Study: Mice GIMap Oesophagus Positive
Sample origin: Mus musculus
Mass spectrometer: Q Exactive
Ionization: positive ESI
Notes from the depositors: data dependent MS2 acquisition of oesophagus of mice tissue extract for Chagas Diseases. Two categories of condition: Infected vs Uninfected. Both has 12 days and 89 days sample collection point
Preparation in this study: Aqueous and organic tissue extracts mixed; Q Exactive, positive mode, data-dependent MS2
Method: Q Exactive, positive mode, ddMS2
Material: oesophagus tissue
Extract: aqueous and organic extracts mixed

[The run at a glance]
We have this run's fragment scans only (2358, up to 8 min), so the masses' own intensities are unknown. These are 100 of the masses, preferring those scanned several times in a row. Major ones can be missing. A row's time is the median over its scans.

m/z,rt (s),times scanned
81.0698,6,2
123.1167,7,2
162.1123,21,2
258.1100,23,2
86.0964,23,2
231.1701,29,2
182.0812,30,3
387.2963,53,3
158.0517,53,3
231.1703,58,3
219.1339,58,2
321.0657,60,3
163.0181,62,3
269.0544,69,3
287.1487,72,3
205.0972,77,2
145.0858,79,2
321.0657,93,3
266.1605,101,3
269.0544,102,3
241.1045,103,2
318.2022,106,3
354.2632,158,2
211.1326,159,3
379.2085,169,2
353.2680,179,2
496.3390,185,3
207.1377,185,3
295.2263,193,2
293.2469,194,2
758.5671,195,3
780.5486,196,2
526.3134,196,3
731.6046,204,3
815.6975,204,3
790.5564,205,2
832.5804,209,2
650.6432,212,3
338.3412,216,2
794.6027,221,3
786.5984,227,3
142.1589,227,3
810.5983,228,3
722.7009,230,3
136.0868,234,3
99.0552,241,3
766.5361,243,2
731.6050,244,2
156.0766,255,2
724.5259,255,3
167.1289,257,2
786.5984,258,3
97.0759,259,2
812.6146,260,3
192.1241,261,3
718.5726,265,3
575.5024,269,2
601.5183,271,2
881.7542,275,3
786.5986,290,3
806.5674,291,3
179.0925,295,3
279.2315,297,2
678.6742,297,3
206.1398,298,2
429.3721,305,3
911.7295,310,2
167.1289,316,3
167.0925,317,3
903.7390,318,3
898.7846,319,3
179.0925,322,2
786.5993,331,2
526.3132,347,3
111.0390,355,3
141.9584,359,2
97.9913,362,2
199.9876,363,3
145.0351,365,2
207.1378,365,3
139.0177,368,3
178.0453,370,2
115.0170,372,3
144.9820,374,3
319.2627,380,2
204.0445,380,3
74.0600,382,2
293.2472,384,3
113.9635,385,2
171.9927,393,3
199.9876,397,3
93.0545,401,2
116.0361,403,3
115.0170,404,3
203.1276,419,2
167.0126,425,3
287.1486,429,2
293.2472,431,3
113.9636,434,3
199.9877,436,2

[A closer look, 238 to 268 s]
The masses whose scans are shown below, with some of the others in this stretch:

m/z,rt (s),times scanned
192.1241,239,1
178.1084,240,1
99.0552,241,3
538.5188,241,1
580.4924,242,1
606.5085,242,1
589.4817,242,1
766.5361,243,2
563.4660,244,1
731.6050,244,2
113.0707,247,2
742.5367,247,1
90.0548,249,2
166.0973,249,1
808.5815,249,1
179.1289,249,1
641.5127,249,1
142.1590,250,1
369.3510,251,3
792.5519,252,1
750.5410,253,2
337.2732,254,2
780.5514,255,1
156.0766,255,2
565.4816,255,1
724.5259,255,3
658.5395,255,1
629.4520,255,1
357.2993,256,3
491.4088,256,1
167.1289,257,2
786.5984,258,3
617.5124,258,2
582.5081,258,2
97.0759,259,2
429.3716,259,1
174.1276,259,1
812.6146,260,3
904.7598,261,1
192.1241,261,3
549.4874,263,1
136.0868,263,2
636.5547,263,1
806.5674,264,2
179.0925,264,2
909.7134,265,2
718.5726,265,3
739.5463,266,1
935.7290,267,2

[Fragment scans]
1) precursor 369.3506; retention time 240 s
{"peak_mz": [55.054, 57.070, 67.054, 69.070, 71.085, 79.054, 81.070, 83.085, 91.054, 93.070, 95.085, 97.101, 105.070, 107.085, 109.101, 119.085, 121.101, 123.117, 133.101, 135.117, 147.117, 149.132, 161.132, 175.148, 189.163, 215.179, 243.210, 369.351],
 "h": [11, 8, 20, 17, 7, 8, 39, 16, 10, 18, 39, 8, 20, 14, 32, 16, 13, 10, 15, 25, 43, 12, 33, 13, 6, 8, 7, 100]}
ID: Composition C27H45+; not identified further. Likely class: Steroids and steroid derivatives.
Peaks: 55.054 C4H7+; 57.070 C4H9+; 67.054 C5H7+; 69.070 C5H9+; 71.085 C5H11+; 79.054 C6H7+; 81.070 C6H9+; 83.085 C6H11+; 91.054 C7H7+; 93.070 C7H9+; 95.085 C7H11+; 97.101 C7H13+; 105.070 C8H9+; 107.085 C8H11+; 109.101 C8H13+; 119.085 C9H11+; 123.117 C9H15+; 133.101 C10H13+; 135.117 C10H15+; 147.117 C11H15+; 149.132 C11H17+; 161.132 C12H17+; 175.148 C13H19+; 189.163 C14H21+; 215.179 C16H23+; 243.210 C18H27+; 369.351 C27H45+ precursor

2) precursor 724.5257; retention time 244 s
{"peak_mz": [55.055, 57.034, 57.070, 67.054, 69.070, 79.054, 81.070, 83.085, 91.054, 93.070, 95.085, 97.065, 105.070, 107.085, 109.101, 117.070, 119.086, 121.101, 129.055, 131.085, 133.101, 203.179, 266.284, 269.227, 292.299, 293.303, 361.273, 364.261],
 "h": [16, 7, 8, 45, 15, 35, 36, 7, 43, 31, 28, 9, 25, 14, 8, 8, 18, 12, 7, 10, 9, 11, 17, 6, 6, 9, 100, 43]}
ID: Composition C41H75NO7P+; not identified further. Likely class: Glycerophospholipids.
Peaks: 55.055 C4H7+; 57.034 C3H5O+; 57.070 C4H9+; 67.054 C5H7+; 69.070 C5H9+; 79.054 C6H7+; 81.070 C6H9+; 83.085 C6H11+; 91.054 C7H7+; 93.070 C7H9+; 95.085 C7H11+; 97.065 C6H9O+; 105.070 C8H9+; 107.085 C8H11+; 109.101 C8H13+; 117.070 C9H9+; 119.086 C9H11+; 129.055 C6H9O3+; 131.085 C10H11+; 133.101 C10H13+; 203.179 C15H23+; 266.284 C18H36N+; 269.227 C20H29+; 292.299 C20H38N+; 361.273 C23H37O3+; 364.261 C18H39NO4P+

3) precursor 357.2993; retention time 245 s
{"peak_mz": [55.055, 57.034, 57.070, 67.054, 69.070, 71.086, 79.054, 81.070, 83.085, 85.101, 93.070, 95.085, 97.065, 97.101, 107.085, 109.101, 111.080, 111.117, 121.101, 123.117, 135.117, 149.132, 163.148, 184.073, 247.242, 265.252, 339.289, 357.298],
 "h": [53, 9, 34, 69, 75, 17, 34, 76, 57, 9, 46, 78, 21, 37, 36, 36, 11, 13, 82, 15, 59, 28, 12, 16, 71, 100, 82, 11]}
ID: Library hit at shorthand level: MG 18:1 | C21H40O4 | [M+H]+. Double-bond position and branching are not determined. Belongs to monoacylglycerol.
Peaks: 55.055 C4H7+; 57.034 C3H5O+; 57.070 C4H9+; 67.054 C5H7+; 69.070 C5H9+; 71.086 C5H11+; 79.054 C6H7+; 81.070 C6H9+; 83.085 C6H11+; 85.101 C6H13+; 93.070 C7H9+; 95.085 C7H11+; 97.065 C6H9O+; 97.101 C7H13+; 107.085 C8H11+; 109.101 C8H13+; 111.080 C7H11O+; 111.117 C8H15+; 123.117 C9H15+; 135.117 C10H15+; 149.132 C11H17+; 163.148 C12H19+; 247.242 C18H31+; 265.252 C18H33O+ loss of C3H8O3; 339.289 C21H39O3+ loss of H2O; 357.298 C21H41O4+ precursor

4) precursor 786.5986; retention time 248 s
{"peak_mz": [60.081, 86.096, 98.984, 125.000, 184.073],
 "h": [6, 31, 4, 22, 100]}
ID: phosphatidylcholine; PC 36:2; C44H84NO8P; [M+H]+. Sum composition; the individual chains are not resolved.
Peaks: 60.081 C3H10N+; 86.096 C5H12N+; 98.984 H4O4P+; 125.000 C2H6O4P+; 184.073 C5H15NO4P+

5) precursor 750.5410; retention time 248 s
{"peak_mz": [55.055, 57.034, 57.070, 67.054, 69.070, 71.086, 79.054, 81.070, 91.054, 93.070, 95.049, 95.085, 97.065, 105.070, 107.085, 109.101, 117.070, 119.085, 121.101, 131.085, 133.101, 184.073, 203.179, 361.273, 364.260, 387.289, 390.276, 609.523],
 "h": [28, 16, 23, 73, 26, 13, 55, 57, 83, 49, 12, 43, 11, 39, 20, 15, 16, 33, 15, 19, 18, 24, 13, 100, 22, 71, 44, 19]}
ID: Composition C43H77NO7P+; not identified further. Likely class: Glycerophospholipids.
Peaks: 55.055 C4H7+; 57.034 C3H5O+; 57.070 C4H9+; 67.054 C5H7+; 69.070 C5H9+; 71.086 C5H11+; 79.054 C6H7+; 81.070 C6H9+; 91.054 C7H7+; 93.070 C7H9+; 95.049 C6H7O+; 95.085 C7H11+; 97.065 C6H9O+; 105.070 C8H9+; 107.085 C8H11+; 109.101 C8H13+; 117.070 C9H9+; 119.085 C9H11+; 131.085 C10H11+; 133.101 C10H13+; 184.073 C5H15NO4P+; 203.179 C15H23+; 361.273 C23H37O3+; 364.260 C18H39NO4P+; 387.289 C25H39O3+; 390.276 C20H41NO4P+; 609.523 C41H69O3+

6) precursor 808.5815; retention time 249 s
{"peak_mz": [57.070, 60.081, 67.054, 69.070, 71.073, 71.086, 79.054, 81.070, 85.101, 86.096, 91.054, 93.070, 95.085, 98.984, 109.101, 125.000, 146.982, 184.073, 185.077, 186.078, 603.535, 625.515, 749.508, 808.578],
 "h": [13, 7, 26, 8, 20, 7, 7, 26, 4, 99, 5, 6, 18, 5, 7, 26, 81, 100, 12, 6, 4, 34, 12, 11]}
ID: Tentative composition C44H84NNaO8P+. Likely class: Glycerophospholipids.
Peaks: 57.070 C4H9+; 60.081 C3H10N+; 67.054 C5H7+; 69.070 C5H9+; 71.086 C5H11+; 79.054 C6H7+; 81.070 C6H9+; 85.101 C6H13+; 86.096 C5H12N+; 91.054 C7H7+; 93.070 C7H9+; 95.085 C7H11+; 109.101 C8H13+; 146.982 C2H5NaO4P+; 603.535 C39H71O4+; 749.508 C41H75NaO8P+ loss of C3H9N; 808.578 C44H84NNaO8P+ precursor

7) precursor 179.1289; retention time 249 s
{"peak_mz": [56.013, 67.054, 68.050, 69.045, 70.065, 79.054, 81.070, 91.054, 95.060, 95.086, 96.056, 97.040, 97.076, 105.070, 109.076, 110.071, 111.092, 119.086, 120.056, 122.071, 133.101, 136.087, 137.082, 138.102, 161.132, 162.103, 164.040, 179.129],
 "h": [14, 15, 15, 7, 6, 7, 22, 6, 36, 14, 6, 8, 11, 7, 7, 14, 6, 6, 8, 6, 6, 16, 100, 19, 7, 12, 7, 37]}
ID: Composition C9H15N4+; not identified further.
Peaks: 67.054 C5H7+; 68.050 C4H6N+; 69.045 C3H5N2+; 70.065 C4H8N+; 79.054 C6H7+; 81.070 C6H9+ loss of C3H6N4; 91.054 C7H7+ loss of C2H8N4; 95.060 C5H7N2+ loss of C4H8N2; 95.086 C7H11+ loss of C2H4N4; 96.056 C4H6N3+ loss of C5H9N; 97.076 C5H9N2+ loss of C4H6N2; 109.076 C6H9N2+ loss of C3H6N2; 110.071 C5H8N3+ loss of C4H7N; 111.092 C6H11N2+ loss of C3H4N2; 120.056 C6H6N3+ loss of C3H9N; 122.071 C6H8N3+ loss of C3H7N; 136.087 C7H10N3+ loss of C2H5N; 137.082 C6H9N4+ loss of C3H6; 138.102 C7H12N3+ loss of C2H3N; 162.103 C9H12N3+ loss of NH3; 179.129 C9H15N4+ precursor

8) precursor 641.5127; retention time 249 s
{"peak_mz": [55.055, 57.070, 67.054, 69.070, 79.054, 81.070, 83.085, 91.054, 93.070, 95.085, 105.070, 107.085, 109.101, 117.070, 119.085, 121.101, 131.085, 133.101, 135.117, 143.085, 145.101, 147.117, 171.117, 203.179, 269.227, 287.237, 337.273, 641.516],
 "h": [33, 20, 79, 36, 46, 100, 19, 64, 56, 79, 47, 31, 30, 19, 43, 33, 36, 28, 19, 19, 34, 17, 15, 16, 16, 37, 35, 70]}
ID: Tentative composition C41H69O5+.
Peaks: 55.055 C4H7+; 57.070 C4H9+; 67.054 C5H7+; 69.070 C5H9+; 79.054 C6H7+; 81.070 C6H9+; 83.085 C6H11+; 91.054 C7H7+; 93.070 C7H9+; 95.085 C7H11+; 105.070 C8H9+; 107.085 C8H11+; 109.101 C8H13+; 117.070 C9H9+; 119.085 C9H11+; 131.085 C10H11+; 133.101 C10H13+; 135.117 C10H15+; 143.085 C11H11+; 145.101 C11H13+; 147.117 C11H15+; 171.117 C13H15+; 203.179 C15H23+; 269.227 C20H29+; 287.237 C20H31O+; 337.273 C21H37O3+; 641.516 C41H69O5+ precursor

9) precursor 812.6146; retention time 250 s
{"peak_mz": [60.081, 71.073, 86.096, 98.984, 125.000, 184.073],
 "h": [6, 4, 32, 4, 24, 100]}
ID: Fragments are those of a phosphatidylcholine. Mass fits PC 38:3, C46H86NO8P, as [M+H]+. Sum composition; the individual chains are not resolved.
Peaks: 60.081 C3H10N+; 86.096 C5H12N+; 98.984 H4O4P+; 125.000 C2H6O4P+; 184.073 C5H15NO4P+

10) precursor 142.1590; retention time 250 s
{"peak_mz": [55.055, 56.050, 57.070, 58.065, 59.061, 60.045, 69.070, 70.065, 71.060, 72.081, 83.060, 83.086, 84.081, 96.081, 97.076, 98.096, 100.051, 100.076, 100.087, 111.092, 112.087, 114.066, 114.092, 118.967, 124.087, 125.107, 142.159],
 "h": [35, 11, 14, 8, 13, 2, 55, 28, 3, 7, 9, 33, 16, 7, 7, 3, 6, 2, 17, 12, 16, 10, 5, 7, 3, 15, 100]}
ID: Composition C9H20N+; not identified further.
Peaks: 55.055 C4H7+ loss of C5H13N; 56.050 C3H6N+ loss of C6H14; 57.070 C4H9+ loss of C5H11N; 58.065 C3H8N+ loss of C6H12; 69.070 C5H9+ loss of C4H11N; 70.065 C4H8N+ loss of C5H12; 72.081 C4H10N+ loss of C5H10; 83.086 C6H11+ loss of C3H9N; 84.081 C5H10N+ loss of C4H10; 98.096 C6H12N+ loss of C3H8; 142.159 C9H20N+ precursor

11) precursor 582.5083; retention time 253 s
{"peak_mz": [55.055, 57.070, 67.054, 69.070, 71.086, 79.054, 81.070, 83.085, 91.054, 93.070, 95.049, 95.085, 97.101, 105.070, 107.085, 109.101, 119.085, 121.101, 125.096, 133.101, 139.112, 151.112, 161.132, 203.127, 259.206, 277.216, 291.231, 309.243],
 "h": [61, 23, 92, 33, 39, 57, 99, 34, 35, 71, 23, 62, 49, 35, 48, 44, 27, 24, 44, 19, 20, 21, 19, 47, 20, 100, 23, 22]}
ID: Tentative composition C35H68NO5+. Another ion of the same compound would help confirm this.
Peaks: 55.055 C4H7+; 57.070 C4H9+; 67.054 C5H7+; 69.070 C5H9+; 71.086 C5H11+; 79.054 C6H7+; 81.070 C6H9+; 83.085 C6H11+; 91.054 C7H7+; 93.070 C7H9+; 95.049 C6H7O+; 95.085 C7H11+; 97.101 C7H13+; 105.070 C8H9+; 107.085 C8H11+; 109.101 C8H13+; 119.085 C9H11+; 125.096 C8H13O+; 133.101 C10H13+; 139.112 C9H15O+; 151.112 C10H15O+; 161.132 C12H17+; 203.127 C10H19O4+; 259.206 C18H27O+; 277.216 C18H29O2+; 291.231 C19H31O2+; 309.243 C19H33O3+

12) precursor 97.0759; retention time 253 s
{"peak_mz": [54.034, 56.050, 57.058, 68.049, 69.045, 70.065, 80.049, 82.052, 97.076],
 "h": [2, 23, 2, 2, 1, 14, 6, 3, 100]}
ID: Composition C5H9N2+; not identified further.
Peaks: 54.034 C3H4N+ loss of C2H5N; 56.050 C3H6N+ loss of C2H3N; 68.049 C4H6N+ loss of CH3N; 69.045 C3H5N2+ loss of C2H4; 70.065 C4H8N+ loss of HCN; 80.049 C5H6N+ loss of NH3; 97.076 C5H9N2+ precursor

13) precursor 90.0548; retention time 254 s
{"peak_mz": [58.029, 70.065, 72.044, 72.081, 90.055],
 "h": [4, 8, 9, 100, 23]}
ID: Composition C3H8NO2+; not identified further. Some main peaks are unassigned, so the spectrum may be mixed.

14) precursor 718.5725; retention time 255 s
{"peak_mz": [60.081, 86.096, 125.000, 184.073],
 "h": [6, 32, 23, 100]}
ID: [M+H]+ of PC O-32:1, C40H80NO7P (rule-based lipid annotation).
Peaks: 60.081 C3H10N+; 86.096 C5H12N+; 125.000 C2H6O4P+; 184.073 C5H15NO4P+

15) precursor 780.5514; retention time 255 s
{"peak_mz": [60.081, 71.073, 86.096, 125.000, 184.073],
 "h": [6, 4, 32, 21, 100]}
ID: PC 36:5, C44H78NO8P, [M+H]+; phosphatidylcholine by its class-specific fragments.
Peaks: 60.081 C3H10N+; 86.096 C5H12N+; 125.000 C2H6O4P+; 184.073 C5H15NO4P+

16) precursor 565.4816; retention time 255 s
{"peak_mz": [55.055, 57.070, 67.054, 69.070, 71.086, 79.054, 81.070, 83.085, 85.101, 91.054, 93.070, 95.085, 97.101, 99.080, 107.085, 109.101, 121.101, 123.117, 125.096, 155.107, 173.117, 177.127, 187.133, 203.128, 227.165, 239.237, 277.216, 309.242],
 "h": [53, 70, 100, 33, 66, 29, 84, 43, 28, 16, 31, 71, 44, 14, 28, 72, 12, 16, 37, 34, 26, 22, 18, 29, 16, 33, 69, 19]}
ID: Tentative composition C35H65O5+.
Peaks: 55.055 C4H7+; 57.070 C4H9+; 67.054 C5H7+; 69.070 C5H9+; 71.086 C5H11+; 79.054 C6H7+; 81.070 C6H9+; 83.085 C6H11+; 85.101 C6H13+; 91.054 C7H7+; 93.070 C7H9+; 95.085 C7H11+; 97.101 C7H13+; 99.080 C6H11O+; 107.085 C8H11+; 109.101 C8H13+; 123.117 C9H15+; 125.096 C8H13O+; 155.107 C9H15O2+; 173.117 C9H17O3+; 177.127 C12H17O+; 187.133 C10H19O3+; 203.128 C10H19O4+; 227.165 C13H23O3+; 239.237 C16H31O+; 277.216 C18H29O2+; 309.242 C19H33O3+

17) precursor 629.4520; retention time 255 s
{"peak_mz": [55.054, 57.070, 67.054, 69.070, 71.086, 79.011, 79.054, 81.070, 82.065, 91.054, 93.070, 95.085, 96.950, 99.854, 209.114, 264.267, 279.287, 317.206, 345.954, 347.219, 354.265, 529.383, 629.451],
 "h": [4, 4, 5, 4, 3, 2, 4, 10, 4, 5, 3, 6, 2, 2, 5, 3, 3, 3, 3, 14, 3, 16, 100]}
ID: Fragments with one fitting formula: 95.085 C7H11+, 93.070 C7H9+, 91.054 C7H7+, 82.065 C5H8N+, 81.070 C6H9+, 79.054 C6H7+, 71.086 C5H11+, 69.070 C5H9+, 67.054 C5H7+, 57.070 C4H9+, 55.054 C4H7+. Often a marker: 91.054 (benzyl or tropylium); isomers are possible.

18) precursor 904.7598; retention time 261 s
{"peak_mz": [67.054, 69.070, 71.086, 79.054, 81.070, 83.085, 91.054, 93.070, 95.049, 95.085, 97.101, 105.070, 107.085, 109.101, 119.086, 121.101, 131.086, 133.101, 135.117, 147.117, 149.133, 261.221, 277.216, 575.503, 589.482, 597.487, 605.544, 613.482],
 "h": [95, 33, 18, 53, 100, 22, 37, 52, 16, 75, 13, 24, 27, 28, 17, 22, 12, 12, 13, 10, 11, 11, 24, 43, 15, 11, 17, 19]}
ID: Tentative composition C55H102NO8+.
Peaks: 67.054 C5H7+; 69.070 C5H9+; 71.086 C5H11+; 79.054 C6H7+; 81.070 C6H9+; 83.085 C6H11+; 91.054 C7H7+; 93.070 C7H9+; 95.049 C6H7O+; 95.085 C7H11+; 97.101 C7H13+; 105.070 C8H9+; 107.085 C8H11+; 109.101 C8H13+; 119.086 C9H11+; 131.086 C10H11+; 133.101 C10H13+; 135.117 C10H15+; 147.117 C11H15+; 149.133 C11H17+; 261.221 C18H29O+; 277.216 C18H29O2+; 575.503 C37H67O4+; 589.482 C37H65O5+

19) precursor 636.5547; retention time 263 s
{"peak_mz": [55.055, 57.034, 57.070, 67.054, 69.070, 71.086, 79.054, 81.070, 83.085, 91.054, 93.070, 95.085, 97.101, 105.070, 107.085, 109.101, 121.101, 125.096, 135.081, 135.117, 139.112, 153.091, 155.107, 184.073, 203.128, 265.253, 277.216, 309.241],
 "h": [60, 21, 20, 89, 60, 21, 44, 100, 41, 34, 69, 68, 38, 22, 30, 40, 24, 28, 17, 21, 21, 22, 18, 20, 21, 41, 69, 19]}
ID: Tentative composition C39H74NO5+. Likely class: Glycerolipids.
Peaks: 55.055 C4H7+; 57.034 C3H5O+; 57.070 C4H9+; 67.054 C5H7+; 69.070 C5H9+; 71.086 C5H11+; 79.054 C6H7+; 81.070 C6H9+; 83.085 C6H11+; 91.054 C7H7+; 93.070 C7H9+; 95.085 C7H11+; 97.101 C7H13+; 105.070 C8H9+; 107.085 C8H11+; 109.101 C8H13+; 125.096 C8H13O+; 135.081 C9H11O+; 135.117 C10H15+; 139.112 C9H15O+; 153.091 C9H13O2+; 155.107 C9H15O2+; 203.128 C10H19O4+; 265.253 C18H33O+; 277.216 C18H29O2+

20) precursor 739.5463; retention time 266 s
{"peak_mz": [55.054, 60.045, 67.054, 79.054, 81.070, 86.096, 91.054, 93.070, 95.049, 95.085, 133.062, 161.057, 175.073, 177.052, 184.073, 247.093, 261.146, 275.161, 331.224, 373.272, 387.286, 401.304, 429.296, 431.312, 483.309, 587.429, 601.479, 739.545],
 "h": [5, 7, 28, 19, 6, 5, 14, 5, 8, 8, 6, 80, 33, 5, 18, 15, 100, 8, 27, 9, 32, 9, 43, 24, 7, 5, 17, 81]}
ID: Fragments with one fitting formula: 95.085 C7H11+, 95.049 C6H7O+, 91.054 C7H7+, 86.096 C5H12N+, 81.070 C6H9+, 79.054 C6H7+, 67.054 C5H7+, 60.045 C2H6NO+, 55.054 C4H7+.

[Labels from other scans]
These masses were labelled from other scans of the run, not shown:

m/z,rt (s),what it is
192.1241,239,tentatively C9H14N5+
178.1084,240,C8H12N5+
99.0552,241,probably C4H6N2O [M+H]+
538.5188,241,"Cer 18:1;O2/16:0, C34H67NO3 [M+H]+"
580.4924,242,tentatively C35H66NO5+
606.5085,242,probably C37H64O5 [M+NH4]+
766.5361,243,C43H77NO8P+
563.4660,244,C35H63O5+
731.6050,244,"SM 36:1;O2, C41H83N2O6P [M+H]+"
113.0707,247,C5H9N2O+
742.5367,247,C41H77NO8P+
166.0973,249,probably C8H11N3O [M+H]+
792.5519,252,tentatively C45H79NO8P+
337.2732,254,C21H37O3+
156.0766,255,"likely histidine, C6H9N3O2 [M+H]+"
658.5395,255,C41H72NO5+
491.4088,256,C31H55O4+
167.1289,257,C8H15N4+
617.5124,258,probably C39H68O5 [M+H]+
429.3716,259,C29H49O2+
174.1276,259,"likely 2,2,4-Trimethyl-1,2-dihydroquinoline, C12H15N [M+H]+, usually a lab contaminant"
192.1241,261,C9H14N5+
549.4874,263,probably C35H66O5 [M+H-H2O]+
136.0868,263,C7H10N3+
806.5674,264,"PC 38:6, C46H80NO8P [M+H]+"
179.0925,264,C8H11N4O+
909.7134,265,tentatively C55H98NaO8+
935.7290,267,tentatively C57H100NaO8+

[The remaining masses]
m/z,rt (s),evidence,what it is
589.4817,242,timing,probably [M+H]+ of the molecule that gives 606.5085 (C37H64O5)
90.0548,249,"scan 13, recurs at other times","probably C3H8NO2+ (the spectrum may be mixed) (perhaps background, or a peak's tail)"
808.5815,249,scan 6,tentatively C44H84NNaO8P+
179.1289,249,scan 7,C9H15N4+
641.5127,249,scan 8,tentatively C41H69O5+
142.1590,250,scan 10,C9H20N+
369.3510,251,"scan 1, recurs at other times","C27H45+ (perhaps background, or a peak's tail)"
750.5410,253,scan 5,C43H77NO7P+
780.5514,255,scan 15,"PC 36:5, C44H78NO8P [M+H]+"
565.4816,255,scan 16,tentatively C35H65O5+
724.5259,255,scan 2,C41H75NO7P+
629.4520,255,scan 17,unknown
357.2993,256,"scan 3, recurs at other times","putatively MG 18:1, C21H40O4 [M+H]+ (perhaps background, or a peak's tail)"
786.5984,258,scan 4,"PC 36:2, C44H84NO8P [M+H]+"
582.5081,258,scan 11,tentatively C35H68NO5+
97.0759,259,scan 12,C5H9N2+
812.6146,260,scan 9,"PC 38:3, C46H86NO8P [M+H]+"
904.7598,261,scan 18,tentatively C55H102NO8+
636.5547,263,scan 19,tentatively C39H74NO5+
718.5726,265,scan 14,"PC O-32:1, C40H80NO7P [M+H]+"
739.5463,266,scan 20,unknown

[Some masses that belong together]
- At 242 s, 2 masses probably come from one molecule, C37H64O5: 606.5085 [M+NH4]+ and 589.4817 [M+H]+.